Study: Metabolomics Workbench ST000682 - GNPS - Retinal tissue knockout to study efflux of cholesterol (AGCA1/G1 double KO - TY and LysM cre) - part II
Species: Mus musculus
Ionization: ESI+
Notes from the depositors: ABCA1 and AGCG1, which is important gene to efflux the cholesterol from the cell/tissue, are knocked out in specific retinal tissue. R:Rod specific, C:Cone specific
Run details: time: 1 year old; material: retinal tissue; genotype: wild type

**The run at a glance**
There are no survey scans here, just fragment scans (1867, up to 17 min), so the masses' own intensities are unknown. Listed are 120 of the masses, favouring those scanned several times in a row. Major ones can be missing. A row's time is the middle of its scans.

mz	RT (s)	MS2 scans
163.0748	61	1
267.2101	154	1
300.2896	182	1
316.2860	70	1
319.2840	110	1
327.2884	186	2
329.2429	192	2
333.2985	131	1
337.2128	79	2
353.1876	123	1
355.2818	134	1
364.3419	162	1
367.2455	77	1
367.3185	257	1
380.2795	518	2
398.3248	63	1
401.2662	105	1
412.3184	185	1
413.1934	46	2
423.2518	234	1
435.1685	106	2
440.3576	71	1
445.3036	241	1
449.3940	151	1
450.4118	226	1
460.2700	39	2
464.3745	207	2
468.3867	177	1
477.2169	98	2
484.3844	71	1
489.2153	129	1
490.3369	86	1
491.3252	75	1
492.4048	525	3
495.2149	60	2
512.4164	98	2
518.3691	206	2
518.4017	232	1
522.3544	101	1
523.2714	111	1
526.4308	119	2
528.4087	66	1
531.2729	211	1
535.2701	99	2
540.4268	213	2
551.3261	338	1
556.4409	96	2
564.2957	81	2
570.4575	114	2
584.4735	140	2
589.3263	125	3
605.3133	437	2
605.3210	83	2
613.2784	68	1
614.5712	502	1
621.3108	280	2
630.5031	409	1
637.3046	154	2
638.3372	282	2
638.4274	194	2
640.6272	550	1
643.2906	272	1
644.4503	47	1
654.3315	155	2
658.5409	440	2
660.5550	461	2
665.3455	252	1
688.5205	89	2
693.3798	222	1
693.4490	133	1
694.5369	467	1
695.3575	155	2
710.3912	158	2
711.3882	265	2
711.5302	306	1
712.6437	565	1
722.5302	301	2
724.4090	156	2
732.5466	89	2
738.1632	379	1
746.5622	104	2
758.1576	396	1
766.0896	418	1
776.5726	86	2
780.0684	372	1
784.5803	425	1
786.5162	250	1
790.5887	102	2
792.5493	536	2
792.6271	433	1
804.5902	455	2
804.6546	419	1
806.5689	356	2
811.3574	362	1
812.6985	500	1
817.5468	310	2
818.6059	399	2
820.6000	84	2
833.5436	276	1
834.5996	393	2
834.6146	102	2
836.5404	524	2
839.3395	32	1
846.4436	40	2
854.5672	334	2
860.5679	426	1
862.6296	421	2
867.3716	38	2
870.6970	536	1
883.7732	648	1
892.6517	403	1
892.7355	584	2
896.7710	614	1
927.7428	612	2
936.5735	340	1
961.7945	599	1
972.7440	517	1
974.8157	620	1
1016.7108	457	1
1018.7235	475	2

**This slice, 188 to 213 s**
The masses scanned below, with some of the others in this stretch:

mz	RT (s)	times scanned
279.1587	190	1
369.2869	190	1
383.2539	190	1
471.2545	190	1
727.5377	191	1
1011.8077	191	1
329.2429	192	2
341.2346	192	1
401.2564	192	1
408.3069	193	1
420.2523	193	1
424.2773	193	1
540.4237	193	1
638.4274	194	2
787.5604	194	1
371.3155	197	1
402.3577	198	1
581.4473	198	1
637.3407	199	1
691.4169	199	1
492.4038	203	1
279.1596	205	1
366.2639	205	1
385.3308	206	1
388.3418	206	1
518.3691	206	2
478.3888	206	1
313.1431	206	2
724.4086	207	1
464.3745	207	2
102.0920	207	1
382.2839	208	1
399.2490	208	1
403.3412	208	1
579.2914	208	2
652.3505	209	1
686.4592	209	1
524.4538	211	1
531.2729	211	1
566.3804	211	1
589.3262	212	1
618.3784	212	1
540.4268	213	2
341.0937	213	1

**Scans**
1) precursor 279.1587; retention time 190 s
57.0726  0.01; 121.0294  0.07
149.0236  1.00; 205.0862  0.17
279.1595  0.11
[M+H]+ of C16H22O4; a weak lead is Dibutyl phthalate, CCCCOC(=O)c1ccccc1C(=O)OCCCC or something close to it. Likely class: Benzene and substituted derivatives.
Fragment ions:
  121.0294 C7H5O2+ loss of C9H18O2
  149.0236 C8H5O3+ loss of C8H18O
  205.0862 C12H13O3+ loss of C4H10O
  279.1595 C16H23O4+ precursor
Possible structures for C16H22O4 [M+H]+ (probability):
  0.41 Dibutyl phthalate, CCCCOC(=O)c1ccccc1C(=O)OCCCC
  0.11 Octyl hydrogen phthalate, CCCCCCCCOC(=O)c1ccccc1C(=O)O
  0.09 Butyl isobutyl phthalate, CCCCOC(=O)c1ccccc1C(=O)OCC(C)C
  0.08 Diisobutyl phthalate, CC(C)COC(=O)c1ccccc1C(=O)OCC(C)C
  0.31 other

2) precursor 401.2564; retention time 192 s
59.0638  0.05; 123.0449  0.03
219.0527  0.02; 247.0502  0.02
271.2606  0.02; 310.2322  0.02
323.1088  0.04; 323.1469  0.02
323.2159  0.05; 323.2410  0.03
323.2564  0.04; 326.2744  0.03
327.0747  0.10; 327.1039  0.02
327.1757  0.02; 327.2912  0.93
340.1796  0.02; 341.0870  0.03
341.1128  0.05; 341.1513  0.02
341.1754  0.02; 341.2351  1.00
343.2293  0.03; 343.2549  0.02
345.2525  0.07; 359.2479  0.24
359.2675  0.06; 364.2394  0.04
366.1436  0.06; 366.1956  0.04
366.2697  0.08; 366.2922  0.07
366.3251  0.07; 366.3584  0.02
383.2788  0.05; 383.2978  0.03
Losses from the precursor: C2H2O to 359.2479, C2H4O2 to 341.2351.

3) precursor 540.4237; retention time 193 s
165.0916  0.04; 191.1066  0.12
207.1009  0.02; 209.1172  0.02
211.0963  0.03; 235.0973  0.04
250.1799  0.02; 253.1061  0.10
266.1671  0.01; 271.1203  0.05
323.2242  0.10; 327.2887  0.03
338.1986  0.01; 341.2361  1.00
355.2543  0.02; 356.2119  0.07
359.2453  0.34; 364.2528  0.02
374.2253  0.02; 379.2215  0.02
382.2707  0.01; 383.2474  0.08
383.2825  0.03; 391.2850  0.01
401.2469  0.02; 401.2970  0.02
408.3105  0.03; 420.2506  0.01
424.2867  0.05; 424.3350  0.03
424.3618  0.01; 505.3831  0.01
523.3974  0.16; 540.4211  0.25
Tentative composition C31H58NO6+. Another ion of the same compound would help confirm this. Much of the strong signal is not assigned to this ion.

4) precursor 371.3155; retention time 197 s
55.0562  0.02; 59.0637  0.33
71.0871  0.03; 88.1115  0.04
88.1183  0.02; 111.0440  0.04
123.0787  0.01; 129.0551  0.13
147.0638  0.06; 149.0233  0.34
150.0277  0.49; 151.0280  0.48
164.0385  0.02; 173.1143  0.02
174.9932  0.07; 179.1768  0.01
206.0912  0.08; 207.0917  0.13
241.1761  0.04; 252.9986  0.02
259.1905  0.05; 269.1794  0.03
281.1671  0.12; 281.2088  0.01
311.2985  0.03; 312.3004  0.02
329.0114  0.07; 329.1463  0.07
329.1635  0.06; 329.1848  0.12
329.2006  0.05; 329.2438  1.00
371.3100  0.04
Tentative composition C22H43O4+. A better scan would help confirm this. Much of the strong signal is not assigned to this ion.

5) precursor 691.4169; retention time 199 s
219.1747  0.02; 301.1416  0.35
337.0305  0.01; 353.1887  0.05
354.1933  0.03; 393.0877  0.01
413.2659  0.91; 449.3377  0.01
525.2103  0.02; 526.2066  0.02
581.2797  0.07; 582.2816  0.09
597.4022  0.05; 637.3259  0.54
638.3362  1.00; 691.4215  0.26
Tentative composition C40H60NaO8+. A better scan would help confirm this. Much of the strong signal is not assigned to this ion.

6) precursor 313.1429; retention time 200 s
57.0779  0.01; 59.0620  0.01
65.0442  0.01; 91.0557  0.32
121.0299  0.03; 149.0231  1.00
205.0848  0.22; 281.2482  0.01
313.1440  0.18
[M+H]+ of C19H20O4; probably Benzyl butyl phthalate, CCCCOC(=O)c1ccccc1C(=O)OCc1ccccc1 or a near isomer. A better scan would help confirm this.
Fragment ions:
  149.0231 C8H5O3+ loss of C11H16O
  313.1440 C19H21O4+ precursor

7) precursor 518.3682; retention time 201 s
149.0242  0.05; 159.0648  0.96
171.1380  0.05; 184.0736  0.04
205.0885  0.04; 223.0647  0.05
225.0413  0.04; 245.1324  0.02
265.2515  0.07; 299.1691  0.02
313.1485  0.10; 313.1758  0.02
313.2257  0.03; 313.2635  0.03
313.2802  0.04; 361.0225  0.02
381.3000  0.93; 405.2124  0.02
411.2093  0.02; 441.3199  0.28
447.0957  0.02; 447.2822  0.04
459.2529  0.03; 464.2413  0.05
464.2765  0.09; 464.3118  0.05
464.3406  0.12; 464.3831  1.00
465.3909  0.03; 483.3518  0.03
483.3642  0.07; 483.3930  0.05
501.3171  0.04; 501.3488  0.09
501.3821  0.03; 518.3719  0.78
Tentative composition C27H52NO8+.
Fragment ions:
  149.0242 C8H5O3+
  159.0648 C7H11O4+
  171.1380 C10H19O2+
  265.2515 C18H33O+
  381.3000 C23H41O4+ loss of C4H11NO4
  441.3199 C25H45O6+ loss of C2H7NO2
  518.3719 C27H52NO8+ precursor
Possible structures for C27H48O8 [M+NH4]+ (probability):
  0.22 2,3-diacetyloxypropyl 12-acetyloxyoctadecanoate, CCCCCCC(CCCCCCCCCCC(=O)OCC(COC(C)=O)OC(C)=O)OC(C)=O
  0.07 1,3-diacetyloxypropan-2-yl 10-acetyloxyoctadecanoate, CCCCCCCCC(CCCCCCCCC(=O)OC(COC(C)=O)COC(C)=O)OC(C)=O
  0.06 2,3-diacetyloxypropyl 10-acetyloxyoctadecanoate, CCCCCCCCC(CCCCCCCCC(=O)OCC(COC(C)=O)OC(C)=O)OC(C)=O
  0.06 2,3-diacetyloxypropyl 9-acetyloxyoctadecanoate, CCCCCCCCCC(CCCCCCCC(=O)OCC(COC(C)=O)OC(C)=O)OC(C)=O
  0.04 1,3-diacetyloxypropan-2-yl 9-acetyloxyoctadecanoate, CCCCCCCCCC(CCCCCCCC(=O)OC(COC(C)=O)COC(C)=O)OC(C)=O
  0.55 other

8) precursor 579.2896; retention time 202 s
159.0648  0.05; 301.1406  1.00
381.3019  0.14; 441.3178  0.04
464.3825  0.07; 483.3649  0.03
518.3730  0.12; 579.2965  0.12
Tentative composition C32H44NaO8+. A better scan would help confirm this.
Fragment ions:
  159.0648 C7H11O4+
  301.1406 C16H22NaO4+
  579.2965 C32H44NaO8+ precursor

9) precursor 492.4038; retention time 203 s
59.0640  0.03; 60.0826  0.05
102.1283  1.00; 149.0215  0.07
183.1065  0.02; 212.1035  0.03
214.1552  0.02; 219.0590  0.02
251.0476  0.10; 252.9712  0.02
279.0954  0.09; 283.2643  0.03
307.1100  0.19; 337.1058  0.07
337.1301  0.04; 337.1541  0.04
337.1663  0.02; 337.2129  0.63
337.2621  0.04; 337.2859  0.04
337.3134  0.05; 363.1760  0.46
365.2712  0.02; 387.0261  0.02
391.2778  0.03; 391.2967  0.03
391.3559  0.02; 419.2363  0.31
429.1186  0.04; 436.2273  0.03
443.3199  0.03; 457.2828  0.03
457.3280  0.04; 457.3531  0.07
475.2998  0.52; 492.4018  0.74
Tentative composition C30H54NO4+. A better scan would help confirm this.

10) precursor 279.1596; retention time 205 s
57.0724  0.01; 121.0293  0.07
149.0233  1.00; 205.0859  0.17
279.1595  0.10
[M+H]+ of C16H22O4; a weak lead is Dibutyl phthalate, CCCCOC(=O)c1ccccc1C(=O)OCCCC or something close to it. Likely class: Benzene and substituted derivatives.
Fragment ions:
  121.0293 C7H5O2+ loss of C9H18O2
  149.0233 C8H5O3+ loss of C8H18O
  205.0859 C12H13O3+ loss of C4H10O
  279.1595 C16H23O4+ precursor
Possible structures for C16H22O4 [M+H]+ (probability):
  0.41 Dibutyl phthalate, CCCCOC(=O)c1ccccc1C(=O)OCCCC
  0.10 Octyl hydrogen phthalate, CCCCCCCCOC(=O)c1ccccc1C(=O)O
  0.07 Butyl isobutyl phthalate, CCCCOC(=O)c1ccccc1C(=O)OCC(C)C
  0.42 other

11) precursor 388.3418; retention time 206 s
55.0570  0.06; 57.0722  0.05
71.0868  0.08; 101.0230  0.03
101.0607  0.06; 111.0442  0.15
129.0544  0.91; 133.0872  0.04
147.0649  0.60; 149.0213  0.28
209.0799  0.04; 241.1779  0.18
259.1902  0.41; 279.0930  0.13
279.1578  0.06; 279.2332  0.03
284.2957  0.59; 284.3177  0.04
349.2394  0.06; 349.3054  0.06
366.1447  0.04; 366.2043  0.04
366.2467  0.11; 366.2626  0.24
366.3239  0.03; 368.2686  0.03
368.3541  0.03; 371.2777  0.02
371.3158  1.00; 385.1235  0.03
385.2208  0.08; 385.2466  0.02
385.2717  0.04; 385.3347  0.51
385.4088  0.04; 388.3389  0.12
The ion is C22H46NO4+.
Fragment ions:
  101.0607 C5H9O2+
  111.0442 C6H7O2+
  129.0544 C6H9O3+
  147.0649 C6H11O4+
  259.1902 C14H27O4+ loss of C8H19N
  284.2957 C18H38NO+ loss of C4H8O3
  371.3158 C22H43O4+ loss of NH3
  388.3389 C22H46NO4+ precursor

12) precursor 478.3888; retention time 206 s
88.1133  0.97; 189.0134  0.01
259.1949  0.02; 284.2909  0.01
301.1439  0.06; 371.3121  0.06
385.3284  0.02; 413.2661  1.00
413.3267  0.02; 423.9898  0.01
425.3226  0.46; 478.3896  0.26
The ion is C29H52NO4+. A better scan would help confirm this. Much of the strong signal is not assigned to this ion.

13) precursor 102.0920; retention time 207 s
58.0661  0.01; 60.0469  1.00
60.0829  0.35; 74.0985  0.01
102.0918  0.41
Tentative composition C5H12NO+. Much of the strong signal is not assigned to this ion.

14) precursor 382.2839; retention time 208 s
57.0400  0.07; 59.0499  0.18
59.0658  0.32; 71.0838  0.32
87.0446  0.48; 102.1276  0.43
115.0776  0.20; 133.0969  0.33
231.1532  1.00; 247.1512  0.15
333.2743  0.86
Fragments with one fitting formula: 133.0969 C5H13N2O2+, 102.1276 C6H16N+, 87.0446 C4H7O2+, 59.0499 C3H7O+.

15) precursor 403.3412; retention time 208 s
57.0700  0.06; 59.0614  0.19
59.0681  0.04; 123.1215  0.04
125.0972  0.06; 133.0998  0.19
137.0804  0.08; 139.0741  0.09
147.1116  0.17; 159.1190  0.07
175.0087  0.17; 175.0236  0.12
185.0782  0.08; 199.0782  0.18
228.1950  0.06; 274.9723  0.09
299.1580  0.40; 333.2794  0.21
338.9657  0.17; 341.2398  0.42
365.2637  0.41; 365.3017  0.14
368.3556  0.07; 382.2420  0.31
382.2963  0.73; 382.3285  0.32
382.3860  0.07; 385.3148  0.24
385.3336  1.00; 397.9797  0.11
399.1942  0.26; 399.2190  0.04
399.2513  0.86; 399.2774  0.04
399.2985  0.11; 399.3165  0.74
Fragments with one fitting formula: 125.0972 C8H13O+, 59.0614 C2H7N2+, 57.0700 C4H9+.

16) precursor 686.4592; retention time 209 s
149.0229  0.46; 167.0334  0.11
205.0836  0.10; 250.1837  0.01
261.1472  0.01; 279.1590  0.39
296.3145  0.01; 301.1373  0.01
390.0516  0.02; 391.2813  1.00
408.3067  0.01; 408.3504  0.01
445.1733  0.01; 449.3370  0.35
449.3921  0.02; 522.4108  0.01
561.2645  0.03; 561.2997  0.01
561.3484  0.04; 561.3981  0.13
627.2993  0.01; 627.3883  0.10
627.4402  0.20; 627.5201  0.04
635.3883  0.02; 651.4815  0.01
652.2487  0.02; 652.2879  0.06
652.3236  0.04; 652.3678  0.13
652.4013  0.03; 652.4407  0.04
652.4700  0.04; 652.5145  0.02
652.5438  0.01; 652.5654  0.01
Tentative composition C40H64NO8+. Another ion of the same compound would help confirm this.

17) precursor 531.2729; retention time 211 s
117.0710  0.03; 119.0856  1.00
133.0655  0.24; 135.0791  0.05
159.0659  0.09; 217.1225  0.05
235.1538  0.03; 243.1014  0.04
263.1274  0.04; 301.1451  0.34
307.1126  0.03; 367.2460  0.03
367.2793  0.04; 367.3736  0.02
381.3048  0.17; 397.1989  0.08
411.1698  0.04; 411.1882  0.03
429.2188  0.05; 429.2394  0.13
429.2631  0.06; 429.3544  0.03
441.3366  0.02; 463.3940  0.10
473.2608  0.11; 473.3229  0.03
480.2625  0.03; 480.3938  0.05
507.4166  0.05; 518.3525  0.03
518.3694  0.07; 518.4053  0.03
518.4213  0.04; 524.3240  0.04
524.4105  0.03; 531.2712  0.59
Tentative composition C33H39O6+. Another ion of the same compound would help confirm this.
Fragment ions:
  119.0856 C9H11+
  133.0655 C9H9O+
  159.0659 C7H11O4+
  217.1225 C14H17O2+
  263.1274 C15H19O4+
  301.1451 C18H21O4+
  397.1989 C24H29O5+ loss of C9H10O
  531.2712 C33H39O6+ precursor

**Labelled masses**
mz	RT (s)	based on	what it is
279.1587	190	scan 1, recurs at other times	tentatively Dibutyl phthalate or an isomer, C16H22O4 [M+H]+, usually a lab contaminant (perhaps background, or a peak's tail)
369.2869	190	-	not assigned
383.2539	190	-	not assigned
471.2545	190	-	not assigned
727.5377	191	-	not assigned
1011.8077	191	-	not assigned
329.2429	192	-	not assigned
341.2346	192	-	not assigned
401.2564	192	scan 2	not assigned
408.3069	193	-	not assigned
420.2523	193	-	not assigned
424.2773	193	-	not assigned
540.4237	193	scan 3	tentatively C31H58NO6+ (the spectrum may be mixed)
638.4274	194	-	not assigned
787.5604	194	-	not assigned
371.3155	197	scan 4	tentatively C22H43O4+ (the spectrum may be mixed)
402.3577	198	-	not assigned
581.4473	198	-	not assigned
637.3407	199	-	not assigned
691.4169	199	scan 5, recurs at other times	tentatively C40H60NaO8+ (the spectrum may be mixed) (perhaps background, or a peak's tail)
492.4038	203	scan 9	tentatively C30H54NO4+
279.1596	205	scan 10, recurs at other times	tentatively Dibutyl phthalate or an isomer, C16H22O4 [M+H]+, usually a lab contaminant (perhaps background, or a peak's tail)
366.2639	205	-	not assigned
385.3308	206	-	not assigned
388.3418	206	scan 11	C22H46NO4+
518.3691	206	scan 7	tentatively C27H52NO8+
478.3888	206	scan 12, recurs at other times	probably C29H52NO4+ (the spectrum may be mixed) (perhaps background, or a peak's tail)
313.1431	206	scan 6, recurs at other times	likely Benzyl butyl phthalate or an isomer, C19H20O4 [M+H]+, usually a lab contaminant (perhaps background, or a peak's tail)
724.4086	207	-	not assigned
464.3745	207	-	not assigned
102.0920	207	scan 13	tentatively C5H12NO+ (the spectrum may be mixed)
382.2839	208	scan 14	not assigned
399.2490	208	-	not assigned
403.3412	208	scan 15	not assigned
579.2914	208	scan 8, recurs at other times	tentatively C32H44NaO8+ (perhaps background, or a peak's tail)
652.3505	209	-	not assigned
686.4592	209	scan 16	tentatively C40H64NO8+
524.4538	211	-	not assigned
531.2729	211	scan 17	tentatively C33H39O6+
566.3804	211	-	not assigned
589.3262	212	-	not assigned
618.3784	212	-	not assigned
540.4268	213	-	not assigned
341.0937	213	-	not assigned